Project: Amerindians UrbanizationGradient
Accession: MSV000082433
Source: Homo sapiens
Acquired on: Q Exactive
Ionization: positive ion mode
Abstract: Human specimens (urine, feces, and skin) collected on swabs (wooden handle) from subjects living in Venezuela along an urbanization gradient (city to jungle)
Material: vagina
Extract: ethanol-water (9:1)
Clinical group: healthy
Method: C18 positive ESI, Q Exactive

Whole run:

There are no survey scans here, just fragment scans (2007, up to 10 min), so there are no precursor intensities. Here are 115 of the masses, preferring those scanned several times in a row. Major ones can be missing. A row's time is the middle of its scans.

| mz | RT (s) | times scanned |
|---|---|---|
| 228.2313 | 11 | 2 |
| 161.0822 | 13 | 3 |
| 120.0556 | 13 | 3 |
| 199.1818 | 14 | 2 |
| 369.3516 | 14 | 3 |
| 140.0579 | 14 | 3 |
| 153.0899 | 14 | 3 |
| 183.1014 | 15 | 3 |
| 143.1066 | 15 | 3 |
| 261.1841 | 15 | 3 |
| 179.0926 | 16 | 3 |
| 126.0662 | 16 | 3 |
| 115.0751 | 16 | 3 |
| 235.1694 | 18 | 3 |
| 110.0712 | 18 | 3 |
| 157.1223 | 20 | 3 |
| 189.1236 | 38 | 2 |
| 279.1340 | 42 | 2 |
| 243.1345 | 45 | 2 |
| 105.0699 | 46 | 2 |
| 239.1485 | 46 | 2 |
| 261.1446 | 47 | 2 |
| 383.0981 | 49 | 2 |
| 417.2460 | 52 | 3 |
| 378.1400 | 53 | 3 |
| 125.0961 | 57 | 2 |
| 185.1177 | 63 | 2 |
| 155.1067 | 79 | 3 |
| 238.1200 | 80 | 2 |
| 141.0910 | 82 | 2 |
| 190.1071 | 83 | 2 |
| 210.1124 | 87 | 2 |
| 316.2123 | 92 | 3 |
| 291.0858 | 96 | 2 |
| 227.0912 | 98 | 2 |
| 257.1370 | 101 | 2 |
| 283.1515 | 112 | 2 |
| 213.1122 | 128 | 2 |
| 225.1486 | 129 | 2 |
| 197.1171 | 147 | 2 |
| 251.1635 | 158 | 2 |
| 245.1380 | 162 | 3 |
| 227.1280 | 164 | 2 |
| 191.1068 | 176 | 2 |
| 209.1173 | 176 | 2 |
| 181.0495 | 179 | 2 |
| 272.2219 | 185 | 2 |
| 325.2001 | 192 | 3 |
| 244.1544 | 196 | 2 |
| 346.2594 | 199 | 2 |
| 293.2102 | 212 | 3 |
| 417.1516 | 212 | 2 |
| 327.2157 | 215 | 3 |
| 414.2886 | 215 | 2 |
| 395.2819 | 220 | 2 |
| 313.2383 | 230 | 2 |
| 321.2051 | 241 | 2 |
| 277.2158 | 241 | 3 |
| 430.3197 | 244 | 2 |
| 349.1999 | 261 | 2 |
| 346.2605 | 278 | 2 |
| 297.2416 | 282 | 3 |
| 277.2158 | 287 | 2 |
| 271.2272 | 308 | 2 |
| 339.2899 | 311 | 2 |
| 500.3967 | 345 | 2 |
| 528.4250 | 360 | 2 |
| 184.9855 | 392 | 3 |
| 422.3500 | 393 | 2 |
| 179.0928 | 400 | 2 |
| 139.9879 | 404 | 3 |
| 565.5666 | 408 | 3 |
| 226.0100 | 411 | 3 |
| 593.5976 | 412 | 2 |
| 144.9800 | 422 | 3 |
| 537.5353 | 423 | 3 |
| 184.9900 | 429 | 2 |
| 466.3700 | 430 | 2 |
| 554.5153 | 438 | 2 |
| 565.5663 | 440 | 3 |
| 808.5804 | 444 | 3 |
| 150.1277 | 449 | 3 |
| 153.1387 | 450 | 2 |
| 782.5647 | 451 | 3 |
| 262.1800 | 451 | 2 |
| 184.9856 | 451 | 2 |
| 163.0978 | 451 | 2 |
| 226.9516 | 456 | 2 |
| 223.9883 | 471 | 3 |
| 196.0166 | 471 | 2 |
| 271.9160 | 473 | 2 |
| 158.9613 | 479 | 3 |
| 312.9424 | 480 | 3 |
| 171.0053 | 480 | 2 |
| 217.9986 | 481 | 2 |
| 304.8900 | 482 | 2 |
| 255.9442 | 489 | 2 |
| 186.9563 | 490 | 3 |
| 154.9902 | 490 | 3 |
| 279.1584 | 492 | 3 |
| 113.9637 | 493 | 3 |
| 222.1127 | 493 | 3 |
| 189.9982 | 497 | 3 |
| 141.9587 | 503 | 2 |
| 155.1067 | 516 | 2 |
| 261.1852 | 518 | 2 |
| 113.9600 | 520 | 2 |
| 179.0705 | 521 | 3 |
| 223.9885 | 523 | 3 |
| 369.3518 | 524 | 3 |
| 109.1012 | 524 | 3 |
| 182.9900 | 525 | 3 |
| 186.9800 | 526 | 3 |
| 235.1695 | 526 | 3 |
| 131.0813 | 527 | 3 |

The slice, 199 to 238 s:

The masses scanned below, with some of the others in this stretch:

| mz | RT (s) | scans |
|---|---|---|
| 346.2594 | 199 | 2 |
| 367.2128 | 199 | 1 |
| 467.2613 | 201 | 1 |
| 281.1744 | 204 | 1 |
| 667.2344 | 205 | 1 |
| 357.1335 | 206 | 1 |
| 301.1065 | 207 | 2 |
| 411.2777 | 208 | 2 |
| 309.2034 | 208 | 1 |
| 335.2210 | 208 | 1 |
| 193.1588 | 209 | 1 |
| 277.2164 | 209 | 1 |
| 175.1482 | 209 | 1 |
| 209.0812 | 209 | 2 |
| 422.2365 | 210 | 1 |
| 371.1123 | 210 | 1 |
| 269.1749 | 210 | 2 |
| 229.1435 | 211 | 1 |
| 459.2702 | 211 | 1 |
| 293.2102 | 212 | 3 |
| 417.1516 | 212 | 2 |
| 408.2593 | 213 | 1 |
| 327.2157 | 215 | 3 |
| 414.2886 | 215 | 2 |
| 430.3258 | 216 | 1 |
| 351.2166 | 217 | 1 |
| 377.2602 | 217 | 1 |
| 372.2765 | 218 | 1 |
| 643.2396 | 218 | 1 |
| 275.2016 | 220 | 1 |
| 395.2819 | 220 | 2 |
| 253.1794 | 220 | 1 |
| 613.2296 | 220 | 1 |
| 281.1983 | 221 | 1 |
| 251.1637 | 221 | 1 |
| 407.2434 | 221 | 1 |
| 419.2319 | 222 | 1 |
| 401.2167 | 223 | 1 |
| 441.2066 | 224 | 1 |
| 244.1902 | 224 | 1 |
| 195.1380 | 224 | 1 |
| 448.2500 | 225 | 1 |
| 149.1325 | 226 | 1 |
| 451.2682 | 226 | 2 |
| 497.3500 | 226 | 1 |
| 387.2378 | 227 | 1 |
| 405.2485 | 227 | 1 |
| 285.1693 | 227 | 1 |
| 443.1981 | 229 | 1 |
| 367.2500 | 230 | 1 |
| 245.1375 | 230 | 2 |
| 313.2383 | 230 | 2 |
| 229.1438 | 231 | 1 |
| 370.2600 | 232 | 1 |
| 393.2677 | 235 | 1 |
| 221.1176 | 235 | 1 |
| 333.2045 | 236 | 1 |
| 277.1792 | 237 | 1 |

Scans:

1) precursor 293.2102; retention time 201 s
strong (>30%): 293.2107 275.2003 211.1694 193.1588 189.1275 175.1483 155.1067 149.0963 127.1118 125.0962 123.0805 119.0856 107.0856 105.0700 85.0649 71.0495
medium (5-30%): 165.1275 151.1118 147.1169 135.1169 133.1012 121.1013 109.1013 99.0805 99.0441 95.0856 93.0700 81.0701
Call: Composition C18H29O3+; not identified further. (p = 1.00).
Assigned peaks:
m/z 71.0495 C4H7O+
m/z 81.0701 C6H9+
m/z 85.0649 C5H9O+
m/z 93.0700 C7H9+
m/z 95.0856 C7H11+
m/z 99.0441 C5H7O2+
m/z 99.0805 C6H11O+
m/z 105.0700 C8H9+
m/z 107.0856 C8H11+
m/z 109.1013 C8H13+
m/z 119.0856 C9H11+
m/z 123.0805 C8H11O+
m/z 125.0962 C8H13O+
m/z 127.1118 C8H15O+
m/z 133.1012 C10H13+
m/z 135.1169 C10H15+
m/z 147.1169 C11H15+
m/z 149.0963 C10H13O+
m/z 151.1118 C10H15O+
m/z 155.1067 C9H15O2+
m/z 165.1275 C11H17O+
m/z 175.1483 C13H19+
m/z 189.1275 C13H17O+
m/z 193.1588 C13H21O+
m/z 211.1694 C13H23O2+ (loss of C5H6O)
m/z 275.2003 C18H27O2+ (loss of H2O)
m/z 293.2107 precursor

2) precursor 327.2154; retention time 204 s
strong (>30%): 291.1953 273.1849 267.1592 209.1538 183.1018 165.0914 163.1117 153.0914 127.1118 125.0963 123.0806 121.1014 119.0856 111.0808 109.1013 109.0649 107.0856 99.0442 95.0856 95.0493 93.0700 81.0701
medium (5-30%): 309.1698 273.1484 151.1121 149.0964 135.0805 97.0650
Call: Ion C18H31O5+, likely [M+H]+ of C18H30O5; structure open. (p = 0.93).
Assigned peaks:
m/z 81.0701 C6H9+
m/z 93.0700 C7H9+
m/z 95.0493 C6H7O+
m/z 95.0856 C7H11+
m/z 97.0650 C6H9O+
m/z 99.0442 C5H7O2+
m/z 107.0856 C8H11+
m/z 109.0649 C7H9O+
m/z 109.1013 C8H13+
m/z 111.0808 C7H11O+
m/z 119.0856 C9H11+
m/z 123.0806 C8H11O+
m/z 125.0963 C8H13O+
m/z 127.1118 C8H15O+
m/z 135.0805 C9H11O+
m/z 149.0964 C10H13O+
m/z 151.1121 C10H15O+
m/z 153.0914 C9H13O2+
m/z 163.1117 C11H15O+
m/z 165.0914 C10H13O2+
m/z 183.1018 C10H15O3+
m/z 209.1538 C13H21O2+
m/z 267.1592 C15H23O4+ (loss of C3H8O)
m/z 273.1849 C18H25O2+ (loss of 3 H2O)
m/z 291.1953 C18H27O3+ (loss of 2 H2O)

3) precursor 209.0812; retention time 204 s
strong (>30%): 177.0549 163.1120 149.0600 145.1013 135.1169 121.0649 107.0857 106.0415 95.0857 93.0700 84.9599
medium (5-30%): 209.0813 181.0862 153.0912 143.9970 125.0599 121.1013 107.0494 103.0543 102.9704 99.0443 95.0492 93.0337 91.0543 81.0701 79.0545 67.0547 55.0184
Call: Composition C11H13O4+; not identified further. (p = 1.00).
Structure candidates for C11H14O5 [M+H-H2O]+, most likely first:
Genipin, COC(=O)C1=COC(O)C2C(CO)=CCC12 0.06
Verbenalol, COC(=O)C1=COC(O)C2C(C)CC(=O)C12 0.04
COC(=O)C1=COC2OC3OC(C)CC2C13 0.03
not listed 0.87
Assigned peaks:
m/z 55.0184 C3H3O+
m/z 67.0547 C5H7+
m/z 79.0545 C6H7+
m/z 81.0701 C6H9+
m/z 91.0543 C7H7+
m/z 93.0337 C6H5O+
m/z 93.0700 C7H9+
m/z 95.0492 C6H7O+
m/z 95.0857 C7H11+
m/z 99.0443 C5H7O2+
m/z 103.0543 C8H7+
m/z 106.0415 C7H6O+•
m/z 107.0494 C7H7O+
m/z 107.0857 C8H11+
m/z 121.0649 C8H9O+ (loss of C3H4O3)
m/z 125.0599 C7H9O2+ (loss of C4H4O2)
m/z 149.0600 C9H9O2+ (loss of C2H4O2)
m/z 153.0912 C9H13O2+ (loss of C2O2)
m/z 177.0549 C10H9O3+ (loss of CH4O)
m/z 181.0862 C10H13O3+ (loss of CO)
m/z 209.0813 precursor

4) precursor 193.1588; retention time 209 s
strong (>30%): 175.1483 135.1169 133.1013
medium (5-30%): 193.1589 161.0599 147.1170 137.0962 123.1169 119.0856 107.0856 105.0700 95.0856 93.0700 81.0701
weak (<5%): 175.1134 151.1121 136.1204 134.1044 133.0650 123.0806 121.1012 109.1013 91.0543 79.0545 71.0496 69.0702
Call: Composition C13H21O+; not identified further. (p = 1.00).
Assigned peaks:
m/z 81.0701 C6H9+
m/z 93.0700 C7H9+
m/z 95.0856 C7H11+ (loss of C6H10O)
m/z 105.0700 C8H9+ (loss of C5H12O)
m/z 107.0856 C8H11+ (loss of C5H10O)
m/z 119.0856 C9H11+ (loss of C4H10O)
m/z 123.1169 C9H15+ (loss of C4H6O)
m/z 133.1013 C10H13+ (loss of C3H8O)
m/z 135.1169 C10H15+ (loss of C3H6O)
m/z 137.0962 C9H13O+ (loss of C4H8)
m/z 147.1170 C11H15+ (loss of C2H6O)
m/z 175.1483 C13H19+ (loss of H2O)
m/z 193.1589 precursor

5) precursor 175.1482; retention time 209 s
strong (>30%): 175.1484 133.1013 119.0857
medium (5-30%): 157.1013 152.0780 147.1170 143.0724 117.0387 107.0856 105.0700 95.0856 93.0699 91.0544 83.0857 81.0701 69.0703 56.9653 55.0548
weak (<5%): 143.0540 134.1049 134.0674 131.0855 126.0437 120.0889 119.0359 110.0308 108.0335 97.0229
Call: Composition C13H19+; not identified further. (p = 1.00).
Assigned peaks:
m/z 55.0548 C4H7+
m/z 69.0703 C5H9+
m/z 81.0701 C6H9+ (loss of C7H10)
m/z 83.0857 C6H11+ (loss of C7H8)
m/z 91.0544 C7H7+ (loss of C6H12)
m/z 93.0699 C7H9+ (loss of C6H10)
m/z 95.0856 C7H11+ (loss of C6H8)
m/z 105.0700 C8H9+ (loss of C5H10)
m/z 107.0856 C8H11+ (loss of C5H8)
m/z 119.0857 C9H11+ (loss of C4H8)
m/z 131.0855 C10H11+ (loss of C3H8)
m/z 133.1013 C10H13+ (loss of C3H6)
m/z 147.1170 C11H15+ (loss of C2H4)
m/z 175.1484 precursor

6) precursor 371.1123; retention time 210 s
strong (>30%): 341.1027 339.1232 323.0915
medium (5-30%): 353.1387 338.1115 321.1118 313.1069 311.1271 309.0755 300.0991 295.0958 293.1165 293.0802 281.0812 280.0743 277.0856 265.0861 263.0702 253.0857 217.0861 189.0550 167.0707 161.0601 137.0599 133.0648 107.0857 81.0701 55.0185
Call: Tentative composition C20H19O7+. (p = 0.59).
Assigned peaks:
m/z 55.0185 C3H3O+
m/z 81.0701 C6H9+
m/z 107.0857 C8H11+
m/z 133.0648 C9H9O+
m/z 137.0599 C8H9O2+
m/z 161.0601 C10H9O2+
m/z 167.0707 C9H11O3+
m/z 189.0550 C11H9O3+
m/z 217.0861 C13H13O3+
m/z 253.0857 C16H13O3+
m/z 263.0702 C17H11O3+
m/z 265.0861 C17H13O3+
m/z 277.0856 C18H13O3+ (loss of C2H6O4)
m/z 280.0743 C17H12O4+•
m/z 281.0812 C17H13O4+ (loss of C3H6O3)
m/z 293.0802 C18H13O4+ (loss of C2H6O3)
m/z 293.1165 C19H17O3+ (loss of CH2O4)
m/z 295.0958 C18H15O4+ (loss of C2H4O3)
m/z 300.0991 C17H16O5+•
m/z 309.0755 C18H13O5+ (loss of C2H6O2)
m/z 313.1069 C18H17O5+ (loss of C2H2O2)
m/z 323.0915 C19H15O5+ (loss of CH4O2)
m/z 341.1027 C19H17O6+ (loss of CH2O)

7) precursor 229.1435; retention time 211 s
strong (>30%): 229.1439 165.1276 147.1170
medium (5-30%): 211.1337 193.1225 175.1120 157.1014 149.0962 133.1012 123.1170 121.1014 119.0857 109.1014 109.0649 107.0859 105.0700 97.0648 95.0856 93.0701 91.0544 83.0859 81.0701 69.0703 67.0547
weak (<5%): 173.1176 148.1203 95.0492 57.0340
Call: FA 12:2;O2, C12H20O4, [M+H]+ (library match).
Assigned peaks:
m/z 57.0340 C3H5O+
m/z 67.0547 C5H7+
m/z 69.0703 C5H9+
m/z 81.0701 C6H9+
m/z 83.0859 C6H11+
m/z 91.0544 C7H7+
m/z 93.0701 C7H9+
m/z 95.0492 C6H7O+
m/z 95.0856 C7H11+
m/z 97.0648 C6H9O+
m/z 105.0700 C8H9+
m/z 107.0859 C8H11+
m/z 109.0649 C7H9O+
m/z 109.1014 C8H13+
m/z 119.0857 C9H11+
m/z 123.1170 C9H15+
m/z 133.1012 C10H13+
m/z 147.1170 C11H15+
m/z 157.1014 C12H13+
m/z 165.1276 C11H17O+ (loss of CH2O2 + H2O)
m/z 175.1120 C12H15O+ (loss of 3 H2O)
m/z 193.1225 C12H17O2+ (loss of 2 H2O)
m/z 229.1439 precursor

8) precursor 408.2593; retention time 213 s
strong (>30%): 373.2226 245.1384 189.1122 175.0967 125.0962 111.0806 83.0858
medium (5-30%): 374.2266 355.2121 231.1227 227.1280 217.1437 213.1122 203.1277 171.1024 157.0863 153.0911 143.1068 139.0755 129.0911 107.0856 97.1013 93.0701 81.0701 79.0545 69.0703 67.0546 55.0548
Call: Ion C19H38NO8+, likely [M+NH4]+ of C19H34O8; structure open. (p = 0.99).
Assigned peaks:
m/z 55.0548 C4H7+
m/z 67.0546 C5H7+
m/z 69.0703 C5H9+
m/z 79.0545 C6H7+
m/z 81.0701 C6H9+
m/z 83.0858 C6H11+
m/z 93.0701 C7H9+
m/z 97.1013 C7H13+
m/z 107.0856 C8H11+
m/z 111.0806 C7H11O+
m/z 125.0962 C8H13O+
m/z 129.0911 C7H13O2+
m/z 139.0755 C8H11O2+
m/z 143.1068 C8H15O2+
m/z 153.0911 C9H13O2+
m/z 157.0863 C8H13O3+
m/z 171.1024 C9H15O3+
m/z 175.0967 C8H15O4+
m/z 189.1122 C9H17O4+
m/z 203.1277 C10H19O4+
m/z 213.1122 C11H17O4+
m/z 217.1437 C11H21O4+
m/z 231.1227 C11H19O5+
m/z 245.1384 C12H21O5+
m/z 355.2121 C19H31O6+ (loss of 2 H2O + NH3)
m/z 373.2226 C19H33O7+ (loss of H2O + NH3)

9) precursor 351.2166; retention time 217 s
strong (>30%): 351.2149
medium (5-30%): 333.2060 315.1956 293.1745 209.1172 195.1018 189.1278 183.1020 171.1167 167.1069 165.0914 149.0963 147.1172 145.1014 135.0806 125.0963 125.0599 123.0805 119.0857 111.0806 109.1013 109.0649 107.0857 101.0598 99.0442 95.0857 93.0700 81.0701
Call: Composition C20H31O5+; not identified further. (p = 1.00).
Assigned peaks:
m/z 81.0701 C6H9+
m/z 93.0700 C7H9+
m/z 95.0857 C7H11+
m/z 99.0442 C5H7O2+
m/z 101.0598 C5H9O2+
m/z 107.0857 C8H11+
m/z 109.0649 C7H9O+
m/z 109.1013 C8H13+
m/z 111.0806 C7H11O+
m/z 119.0857 C9H11+
m/z 123.0805 C8H11O+
m/z 125.0599 C7H9O2+
m/z 125.0963 C8H13O+
m/z 135.0806 C9H11O+
m/z 145.1014 C11H13+
m/z 147.1172 C11H15+
m/z 149.0963 C10H13O+
m/z 165.0914 C10H13O2+
m/z 167.1069 C10H15O2+
m/z 171.1167 C13H15+
m/z 183.1020 C10H15O3+
m/z 189.1278 C13H17O+
m/z 195.1018 C11H15O3+
m/z 209.1172 C12H17O3+
m/z 293.1745 C17H25O4+ (loss of C3H6O)
m/z 315.1956 C20H27O3+ (loss of 2 H2O)
m/z 333.2060 C20H29O4+ (loss of H2O)
m/z 351.2149 precursor

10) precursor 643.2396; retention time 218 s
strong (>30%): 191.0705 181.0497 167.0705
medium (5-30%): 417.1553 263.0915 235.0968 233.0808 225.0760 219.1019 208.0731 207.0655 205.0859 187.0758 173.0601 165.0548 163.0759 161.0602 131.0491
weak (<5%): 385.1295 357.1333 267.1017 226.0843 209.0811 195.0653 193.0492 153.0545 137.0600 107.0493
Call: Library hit: HDPP-syringaresinol; C33H38O13; [M+H]+; COc1cc(C(=O)C(CO)Oc2c(OC)cc(C3OCC4C(c5cc(OC)c(O)c(OC)c5)OCC34)cc2OC)cc(OC)c1O.
Assigned peaks:
m/z 107.0493 C7H7O+
m/z 131.0491 C9H7O+
m/z 137.0600 C8H9O2+
m/z 153.0545 C8H9O3+ (*c1cc(OC)c(O)c(OC)c1)
m/z 161.0602 C10H9O2+
m/z 163.0759 C10H11O2+
m/z 165.0548 C9H9O3+
m/z 167.0705 C9H11O3+
m/z 173.0601 C11H9O2+
m/z 181.0497 C9H9O4+ (*C(=O)c1cc(OC)c(O)c(OC)c1)
m/z 187.0758 C12H11O2+
m/z 191.0705 C11H11O3+
m/z 195.0653 C10H11O4+
m/z 205.0859 C12H13O3+
m/z 207.0655 C11H11O4+
m/z 209.0811 C11H13O4+
m/z 219.1019 C13H15O3+
m/z 225.0760 C11H13O5+ (*C(CO)C(=O)c1cc(OC)c(O)c(OC)c1)
m/z 233.0808 C13H13O4+
m/z 235.0968 C13H15O4+
m/z 263.0915 C14H15O5+
m/z 267.1017 C17H15O3+
m/z 357.1333 C20H21O6+
m/z 385.1295 C21H21O7+
m/z 417.1553 C22H25O8+

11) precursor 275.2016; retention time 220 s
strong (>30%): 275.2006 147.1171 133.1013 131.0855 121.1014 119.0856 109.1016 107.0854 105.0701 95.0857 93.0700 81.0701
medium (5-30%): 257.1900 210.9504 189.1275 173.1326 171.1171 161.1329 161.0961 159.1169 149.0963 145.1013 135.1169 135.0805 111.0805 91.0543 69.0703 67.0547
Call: Composition C18H27O2+; not identified further. (p = 1.00). Likely class: Fatty Acyls. Possibly formed in the source.
Assigned peaks:
m/z 67.0547 C5H7+
m/z 69.0703 C5H9+
m/z 81.0701 C6H9+
m/z 91.0543 C7H7+
m/z 93.0700 C7H9+
m/z 95.0857 C7H11+
m/z 105.0701 C8H9+
m/z 107.0854 C8H11+
m/z 109.1016 C8H13+
m/z 111.0805 C7H11O+
m/z 119.0856 C9H11+
m/z 131.0855 C10H11+
m/z 133.1013 C10H13+
m/z 135.0805 C9H11O+
m/z 135.1169 C10H15+
m/z 145.1013 C11H13+
m/z 147.1171 C11H15+
m/z 149.0963 C10H13O+
m/z 159.1169 C12H15+
m/z 161.0961 C11H13O+
m/z 161.1329 C12H17+
m/z 171.1171 C13H15+
m/z 173.1326 C13H17+
m/z 189.1275 C13H17O+ (loss of C5H10O)
m/z 257.1900 C18H25O+ (loss of H2O)
m/z 275.2006 precursor

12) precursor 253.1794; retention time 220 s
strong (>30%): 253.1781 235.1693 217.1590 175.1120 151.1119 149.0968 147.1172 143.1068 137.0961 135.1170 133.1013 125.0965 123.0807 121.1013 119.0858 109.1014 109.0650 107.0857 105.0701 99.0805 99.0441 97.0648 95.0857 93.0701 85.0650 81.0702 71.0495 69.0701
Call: Ion C15H25O3+, likely [M+H]+ of C15H24O3; structure open. (p = 0.80).
Assigned peaks:
m/z 69.0701 C5H9+
m/z 71.0495 C4H7O+
m/z 81.0702 C6H9+
m/z 85.0650 C5H9O+
m/z 93.0701 C7H9+
m/z 95.0857 C7H11+
m/z 97.0648 C6H9O+
m/z 99.0441 C5H7O2+
m/z 99.0805 C6H11O+
m/z 105.0701 C8H9+
m/z 107.0857 C8H11+
m/z 109.0650 C7H9O+
m/z 109.1014 C8H13+
m/z 119.0858 C9H11+
m/z 123.0807 C8H11O+
m/z 125.0965 C8H13O+
m/z 133.1013 C10H13+
m/z 135.1170 C10H15+
m/z 137.0961 C9H13O+
m/z 143.1068 C8H15O2+
m/z 147.1172 C11H15+
m/z 149.0968 C10H13O+
m/z 151.1119 C10H15O+
m/z 175.1120 C12H15O+
m/z 217.1590 C15H21O+ (loss of 2 H2O)
m/z 235.1693 C15H23O2+ (loss of H2O)
m/z 253.1781 precursor

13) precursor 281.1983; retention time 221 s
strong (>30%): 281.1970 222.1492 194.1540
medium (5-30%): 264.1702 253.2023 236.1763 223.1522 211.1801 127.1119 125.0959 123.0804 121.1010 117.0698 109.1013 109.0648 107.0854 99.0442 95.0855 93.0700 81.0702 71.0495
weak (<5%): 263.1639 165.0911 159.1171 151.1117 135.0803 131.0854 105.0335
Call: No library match. Ranked ion formulas (unconfirmed): C14H25N4O2+, score 0.79. The first would be C14H24N4O2 as [M+H]+. If C14H25N4O2+: peaks explained: 264.1702 C14H22N3O2+, 253.2023 C13H25N4O+, 236.1763 C13H22N3O+, 222.1492 C13H20NO2+, 211.1801 C12H23N2O+, 194.1540 C12H20NO+, 165.0911 C10H13O2+, 159.1171 C12H15+, 151.1117 C10H15O+, 135.0803 C9H11O+, 131.0854 C10H11+, 127.1119 C8H15O+, 125.0959 C8H13O+, 123.0804 C8H11O+, 117.0698 C9H9+, 109.1013 C8H13+, 109.0648 C7H9O+, 107.0854 C8H11+, 105.0335 C7H5O+, 99.0442 C5H7O2+, 95.0855 C7H11+, 93.0700 C7H9+, 81.0702 C6H9+, 71.0495 C4H7O+. Neutral losses: CH3NO to 236.1763.

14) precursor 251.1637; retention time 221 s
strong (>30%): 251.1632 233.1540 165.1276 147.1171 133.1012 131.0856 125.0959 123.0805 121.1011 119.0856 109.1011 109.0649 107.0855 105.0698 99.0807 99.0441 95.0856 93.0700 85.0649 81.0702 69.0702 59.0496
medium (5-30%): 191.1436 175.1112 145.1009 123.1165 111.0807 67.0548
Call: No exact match. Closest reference: FA 18:3;O2 ([M+H-H2O]+ 293.2111), shifted by -42.0470 (-C3H6). Ion formula C15H23O3+. The scaffold is a hypothesis.
Assigned peaks:
m/z 67.0548 C5H7+
m/z 69.0702 C5H9+
m/z 81.0702 C6H9+
m/z 85.0649 C5H9O+
m/z 93.0700 C7H9+
m/z 95.0856 C7H11+
m/z 105.0698 C8H9+
m/z 107.0855 C8H11+
m/z 109.0649 C7H9O+
m/z 109.1011 C8H13+
m/z 111.0807 C7H11O+
m/z 119.0856 C9H11+
m/z 123.0805 C8H11O+
m/z 123.1165 C9H15+
m/z 125.0959 C8H13O+
m/z 131.0856 C10H11+
m/z 133.1012 C10H13+
m/z 145.1009 C11H13+
m/z 147.1171 C11H15+
m/z 233.1540 C15H21O2+ (loss of H2O)
m/z 251.1632 precursor

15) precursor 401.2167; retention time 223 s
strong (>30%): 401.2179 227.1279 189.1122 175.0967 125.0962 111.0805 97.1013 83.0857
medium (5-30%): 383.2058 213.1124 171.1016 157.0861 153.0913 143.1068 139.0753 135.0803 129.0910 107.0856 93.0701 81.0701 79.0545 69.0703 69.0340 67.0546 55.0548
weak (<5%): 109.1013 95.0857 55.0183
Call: Tentative composition C20H33O8+. (p = 0.70).
Assigned peaks:
m/z 55.0548 C4H7+
m/z 67.0546 C5H7+
m/z 69.0340 C4H5O+
m/z 69.0703 C5H9+
m/z 79.0545 C6H7+
m/z 81.0701 C6H9+
m/z 83.0857 C6H11+
m/z 93.0701 C7H9+
m/z 95.0857 C7H11+
m/z 97.1013 C7H13+
m/z 107.0856 C8H11+
m/z 111.0805 C7H11O+
m/z 125.0962 C8H13O+
m/z 129.0910 C7H13O2+
m/z 135.0803 C9H11O+
m/z 139.0753 C8H11O2+
m/z 143.1068 C8H15O2+
m/z 153.0913 C9H13O2+
m/z 157.0861 C8H13O3+
m/z 171.1016 C9H15O3+
m/z 175.0967 C8H15O4+
m/z 189.1122 C9H17O4+
m/z 213.1124 C11H17O4+
m/z 227.1279 C12H19O4+
m/z 383.2058 C20H31O7+ (loss of H2O)
m/z 401.2179 precursor

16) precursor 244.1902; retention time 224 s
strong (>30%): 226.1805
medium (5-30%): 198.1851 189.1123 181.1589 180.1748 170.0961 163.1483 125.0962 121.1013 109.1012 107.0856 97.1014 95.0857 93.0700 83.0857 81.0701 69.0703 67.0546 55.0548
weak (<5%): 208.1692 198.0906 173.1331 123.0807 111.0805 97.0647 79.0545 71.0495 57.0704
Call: Ion C13H26NO3+, likely [M+H]+ of C13H25NO3; structure open. (p = 0.96).
Structure candidates for C13H25NO3 [M+H]+, most likely first:
13-amino-13-oxotridecanoic acid, NC(=O)CCCCCCCCCCCC(=O)O (in silico) 0.21
not listed 0.79
Assigned peaks:
m/z 55.0548 C4H7+
m/z 57.0704 C4H9+
m/z 67.0546 C5H7+
m/z 69.0703 C5H9+
m/z 71.0495 C4H7O+
m/z 79.0545 C6H7+
m/z 81.0701 C6H9+
m/z 83.0857 C6H11+
m/z 93.0700 C7H9+
m/z 95.0857 C7H11+
m/z 97.0647 C6H9O+
m/z 97.1014 C7H13+
m/z 107.0856 C8H11+
m/z 109.1012 C8H13+
m/z 111.0805 C7H11O+
m/z 123.0807 C8H11O+
m/z 125.0962 C8H13O+
m/z 163.1483 C12H19+
m/z 173.1331 C13H17+
m/z 180.1748 C12H22N+ (loss of CH2O2 + H2O)
m/z 181.1589 C12H21O+ (loss of CH5NO2)
m/z 198.1851 C12H24NO+ (loss of CH2O2)
m/z 208.1692 C13H22NO+ (loss of 2 H2O)
m/z 226.1805 C13H24NO2+ (loss of H2O)

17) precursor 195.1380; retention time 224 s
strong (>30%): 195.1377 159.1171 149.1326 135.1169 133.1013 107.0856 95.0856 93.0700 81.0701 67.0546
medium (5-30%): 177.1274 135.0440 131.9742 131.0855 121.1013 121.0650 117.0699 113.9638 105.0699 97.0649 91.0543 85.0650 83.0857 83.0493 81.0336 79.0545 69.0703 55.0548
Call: Composition C12H19O2+; not identified further. (p = 1.00).
Assigned peaks:
m/z 55.0548 C4H7+
m/z 67.0546 C5H7+
m/z 69.0703 C5H9+
m/z 79.0545 C6H7+
m/z 81.0336 C5H5O+
m/z 81.0701 C6H9+
m/z 83.0493 C5H7O+
m/z 83.0857 C6H11+
m/z 85.0650 C5H9O+
m/z 91.0543 C7H7+
m/z 93.0700 C7H9+
m/z 95.0856 C7H11+
m/z 97.0649 C6H9O+ (loss of C6H10O)
m/z 105.0699 C8H9+ (loss of C4H10O2)
m/z 107.0856 C8H11+ (loss of C4H8O2)
m/z 117.0699 C9H9+
m/z 121.0650 C8H9O+ (loss of C4H10O)
m/z 131.0855 C10H11+
m/z 133.1013 C10H13+ (loss of C2H6O2)
m/z 135.1169 C10H15+ (loss of C2H4O2)
m/z 149.1326 C11H17+ (loss of CH2O2)
m/z 159.1171 C12H15+ (loss of 2 H2O)
m/z 177.1274 C12H17O+ (loss of H2O)
m/z 195.1377 precursor

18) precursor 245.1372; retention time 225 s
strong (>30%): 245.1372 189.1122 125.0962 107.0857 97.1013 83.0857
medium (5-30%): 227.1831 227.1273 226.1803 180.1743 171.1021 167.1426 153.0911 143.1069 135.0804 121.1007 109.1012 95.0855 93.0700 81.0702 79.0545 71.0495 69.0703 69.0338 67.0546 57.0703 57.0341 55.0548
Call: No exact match. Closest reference: Diethyl 2-methyl-3-oxosuccinate, CCOC(=O)C(=O)C(C)C(=O)OCC ([M+H]+ 203.0914), shifted by +42.0470 (+C3H6). Formula C12H20O5, [M+H]+. The formula is firmer than the structure.
Assigned peaks:
m/z 55.0548 C4H7+
m/z 57.0341 C3H5O+
m/z 57.0703 C4H9+
m/z 67.0546 C5H7+
m/z 69.0338 C4H5O+
m/z 69.0703 C5H9+
m/z 71.0495 C4H7O+
m/z 79.0545 C6H7+
m/z 81.0702 C6H9+
m/z 83.0857 C6H11+
m/z 93.0700 C7H9+
m/z 97.1013 C7H13+
m/z 107.0857 C8H11+
m/z 109.1012 C8H13+
m/z 125.0962 C8H13O+
m/z 135.0804 C9H11O+
m/z 153.0911 C9H13O2+ (loss of C3H8O3)
m/z 167.1426 C11H19O+ (loss of CH2O4)
m/z 171.1021 C9H15O3+ (loss of C3H6O2)
m/z 189.1122 C9H17O4+ (loss of C3H4O)
m/z 245.1372 precursor

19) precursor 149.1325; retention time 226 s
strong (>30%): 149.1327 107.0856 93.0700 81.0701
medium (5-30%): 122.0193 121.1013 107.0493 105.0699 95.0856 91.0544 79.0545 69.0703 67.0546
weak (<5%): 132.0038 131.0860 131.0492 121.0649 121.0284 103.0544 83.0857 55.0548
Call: Composition C11H17+; not identified further. (p = 1.00).
Assigned peaks:
m/z 55.0548 C4H7+ (loss of C7H10)
m/z 67.0546 C5H7+ (loss of C6H10)
m/z 69.0703 C5H9+ (loss of C6H8)
m/z 79.0545 C6H7+ (loss of C5H10)
m/z 81.0701 C6H9+ (loss of C5H8)
m/z 83.0857 C6H11+ (loss of C5H6)
m/z 91.0544 C7H7+ (loss of C4H10)
m/z 93.0700 C7H9+ (loss of C4H8)
m/z 95.0856 C7H11+ (loss of C4H6)
m/z 105.0699 C8H9+ (loss of C3H8)
m/z 107.0856 C8H11+ (loss of C3H6)
m/z 149.1327 precursor

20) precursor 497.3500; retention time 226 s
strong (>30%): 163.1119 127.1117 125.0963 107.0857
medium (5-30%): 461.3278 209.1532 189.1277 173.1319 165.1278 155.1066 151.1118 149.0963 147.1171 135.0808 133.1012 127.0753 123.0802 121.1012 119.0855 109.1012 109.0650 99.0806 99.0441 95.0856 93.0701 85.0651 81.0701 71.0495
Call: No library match. No confident formula. Neutral losses: 2 H2O to 461.3278. Low-mass fragments fit 173.1319 C13H17+, 165.1278 C11H17O+, 149.0963 C10H13O+, 147.1171 C11H15+, 135.0808 C9H11O+, 133.1012 C10H13+, 125.0963 C8H13O+, 119.0855 C9H11+, 109.1012 C8H13+, 109.0650 C7H9O+, 107.0857 C8H11+, 99.0806 C6H11O+, 95.0856 C7H11+, 93.0701 C7H9+, 85.0651 C5H9O+, 81.0701 C6H9+, 71.0495 C4H7O+.

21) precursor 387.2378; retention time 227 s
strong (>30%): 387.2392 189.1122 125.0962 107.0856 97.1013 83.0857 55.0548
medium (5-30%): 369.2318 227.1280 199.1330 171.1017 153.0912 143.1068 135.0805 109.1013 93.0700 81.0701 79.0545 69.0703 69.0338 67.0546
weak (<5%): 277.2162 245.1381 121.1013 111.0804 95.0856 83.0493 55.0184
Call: Composition C20H35O7+; not identified further. (p = 1.00).
Assigned peaks:
m/z 55.0548 C4H7+
m/z 67.0546 C5H7+
m/z 69.0338 C4H5O+
m/z 69.0703 C5H9+
m/z 79.0545 C6H7+
m/z 81.0701 C6H9+
m/z 83.0493 C5H7O+
m/z 83.0857 C6H11+
m/z 93.0700 C7H9+
m/z 95.0856 C7H11+
m/z 97.1013 C7H13+
m/z 107.0856 C8H11+
m/z 109.1013 C8H13+
m/z 125.0962 C8H13O+
m/z 135.0805 C9H11O+
m/z 143.1068 C8H15O2+
m/z 153.0912 C9H13O2+
m/z 171.1017 C9H15O3+
m/z 189.1122 C9H17O4+
m/z 199.1330 C11H19O3+
m/z 227.1280 C12H19O4+
m/z 245.1381 C12H21O5+
m/z 387.2392 precursor

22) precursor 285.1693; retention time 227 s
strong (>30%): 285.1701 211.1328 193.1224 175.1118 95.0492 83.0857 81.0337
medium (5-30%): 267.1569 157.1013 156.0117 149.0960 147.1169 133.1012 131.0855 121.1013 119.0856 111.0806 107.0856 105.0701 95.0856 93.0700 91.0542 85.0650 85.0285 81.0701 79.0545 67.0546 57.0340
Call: Composition C15H25O5+; not identified further. (p = 1.00). Likely class: Fatty Acyls.
Assigned peaks:
m/z 57.0340 C3H5O+
m/z 67.0546 C5H7+
m/z 79.0545 C6H7+
m/z 81.0337 C5H5O+
m/z 81.0701 C6H9+
m/z 83.0857 C6H11+
m/z 85.0285 C4H5O2+
m/z 85.0650 C5H9O+
m/z 91.0542 C7H7+
m/z 93.0700 C7H9+
m/z 95.0492 C6H7O+
m/z 95.0856 C7H11+
m/z 105.0701 C8H9+
m/z 107.0856 C8H11+
m/z 111.0806 C7H11O+
m/z 119.0856 C9H11+
m/z 131.0855 C10H11+
m/z 133.1012 C10H13+
m/z 147.1169 C11H15+
m/z 149.0960 C10H13O+
m/z 157.1013 C12H13+
m/z 175.1118 C12H15O+
m/z 193.1224 C12H17O2+ (loss of C3H8O3)
m/z 211.1328 C12H19O3+ (loss of C3H6O2)
m/z 285.1701 precursor

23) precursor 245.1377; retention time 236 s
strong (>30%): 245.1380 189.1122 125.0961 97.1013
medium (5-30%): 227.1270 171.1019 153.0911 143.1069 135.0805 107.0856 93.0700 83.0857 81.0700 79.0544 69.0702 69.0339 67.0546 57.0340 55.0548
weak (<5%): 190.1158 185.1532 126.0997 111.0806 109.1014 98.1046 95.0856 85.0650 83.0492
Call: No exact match. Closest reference: Diethyl 2-methyl-3-oxosuccinate, CCOC(=O)C(=O)C(C)C(=O)OCC ([M+H]+ 203.0914), shifted by +42.0470 (+C3H6). Formula C12H20O5, [M+H]+. The formula is firmer than the structure.
Assigned peaks:
m/z 55.0548 C4H7+
m/z 57.0340 C3H5O+
m/z 67.0546 C5H7+
m/z 69.0339 C4H5O+
m/z 69.0702 C5H9+
m/z 79.0544 C6H7+
m/z 81.0700 C6H9+
m/z 83.0857 C6H11+
m/z 93.0700 C7H9+
m/z 97.1013 C7H13+
m/z 107.0856 C8H11+
m/z 109.1014 C8H13+
m/z 111.0806 C7H11O+
m/z 125.0961 C8H13O+
m/z 135.0805 C9H11O+
m/z 153.0911 C9H13O2+ (loss of C3H8O3)
m/z 171.1019 C9H15O3+ (loss of C3H6O2)
m/z 189.1122 C9H17O4+ (loss of C3H4O)
m/z 245.1380 precursor

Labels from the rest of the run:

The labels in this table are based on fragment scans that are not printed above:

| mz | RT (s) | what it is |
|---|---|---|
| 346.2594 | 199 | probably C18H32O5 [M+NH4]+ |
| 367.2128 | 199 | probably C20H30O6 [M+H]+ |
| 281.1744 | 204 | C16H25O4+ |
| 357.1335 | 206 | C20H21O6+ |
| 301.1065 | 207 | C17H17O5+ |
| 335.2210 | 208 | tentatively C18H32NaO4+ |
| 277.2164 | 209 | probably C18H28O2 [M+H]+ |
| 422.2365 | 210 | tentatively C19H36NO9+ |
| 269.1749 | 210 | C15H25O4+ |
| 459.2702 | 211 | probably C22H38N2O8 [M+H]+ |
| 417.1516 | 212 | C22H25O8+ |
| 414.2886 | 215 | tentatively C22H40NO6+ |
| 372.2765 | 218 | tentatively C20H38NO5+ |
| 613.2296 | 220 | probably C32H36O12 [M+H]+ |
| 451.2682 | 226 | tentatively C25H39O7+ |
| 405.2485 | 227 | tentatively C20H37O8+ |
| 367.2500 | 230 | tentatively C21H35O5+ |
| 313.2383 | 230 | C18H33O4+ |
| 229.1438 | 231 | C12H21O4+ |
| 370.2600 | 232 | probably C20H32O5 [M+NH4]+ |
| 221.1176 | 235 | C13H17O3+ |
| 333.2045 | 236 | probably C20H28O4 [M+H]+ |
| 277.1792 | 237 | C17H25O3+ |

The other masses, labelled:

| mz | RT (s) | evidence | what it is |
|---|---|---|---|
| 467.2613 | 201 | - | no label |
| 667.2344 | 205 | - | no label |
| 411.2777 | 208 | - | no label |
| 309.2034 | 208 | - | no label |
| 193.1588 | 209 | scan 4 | C13H21O+ |
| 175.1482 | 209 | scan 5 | C13H19+ |
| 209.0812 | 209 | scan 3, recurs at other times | C11H13O4+ (perhaps background, or a peak's tail) |
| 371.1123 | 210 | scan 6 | tentatively C20H19O7+ |
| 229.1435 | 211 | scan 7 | putatively FA 12:2;O2, C12H20O4 [M+H]+ |
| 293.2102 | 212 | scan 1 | C18H29O3+ |
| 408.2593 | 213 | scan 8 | probably C19H34O8 [M+NH4]+ |
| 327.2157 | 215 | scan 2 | probably C18H30O5 [M+H]+ |
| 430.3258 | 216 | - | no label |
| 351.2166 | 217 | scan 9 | C20H31O5+ |
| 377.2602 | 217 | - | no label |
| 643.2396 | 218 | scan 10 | putatively HDPP-syringaresinol, C33H38O13 [M+H]+ |
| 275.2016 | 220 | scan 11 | C18H27O2+ |
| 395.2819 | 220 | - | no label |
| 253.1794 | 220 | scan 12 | probably C15H24O3 [M+H]+ |
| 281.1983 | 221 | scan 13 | no label |
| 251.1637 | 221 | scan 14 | C15H23O3+ |
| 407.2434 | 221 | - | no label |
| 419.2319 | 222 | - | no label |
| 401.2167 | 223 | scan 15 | tentatively C20H33O8+ |
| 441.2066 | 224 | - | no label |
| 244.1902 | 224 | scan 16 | probably C13H25NO3 [M+H]+ |
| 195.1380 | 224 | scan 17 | C12H19O2+ |
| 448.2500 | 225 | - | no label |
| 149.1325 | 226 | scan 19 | C11H17+ |
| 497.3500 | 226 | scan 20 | no label |
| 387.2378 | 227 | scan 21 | C20H35O7+ |
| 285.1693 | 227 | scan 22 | C15H25O5+ |
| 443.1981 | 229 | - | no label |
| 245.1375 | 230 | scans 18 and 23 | probably C12H20O5 [M+H]+ |
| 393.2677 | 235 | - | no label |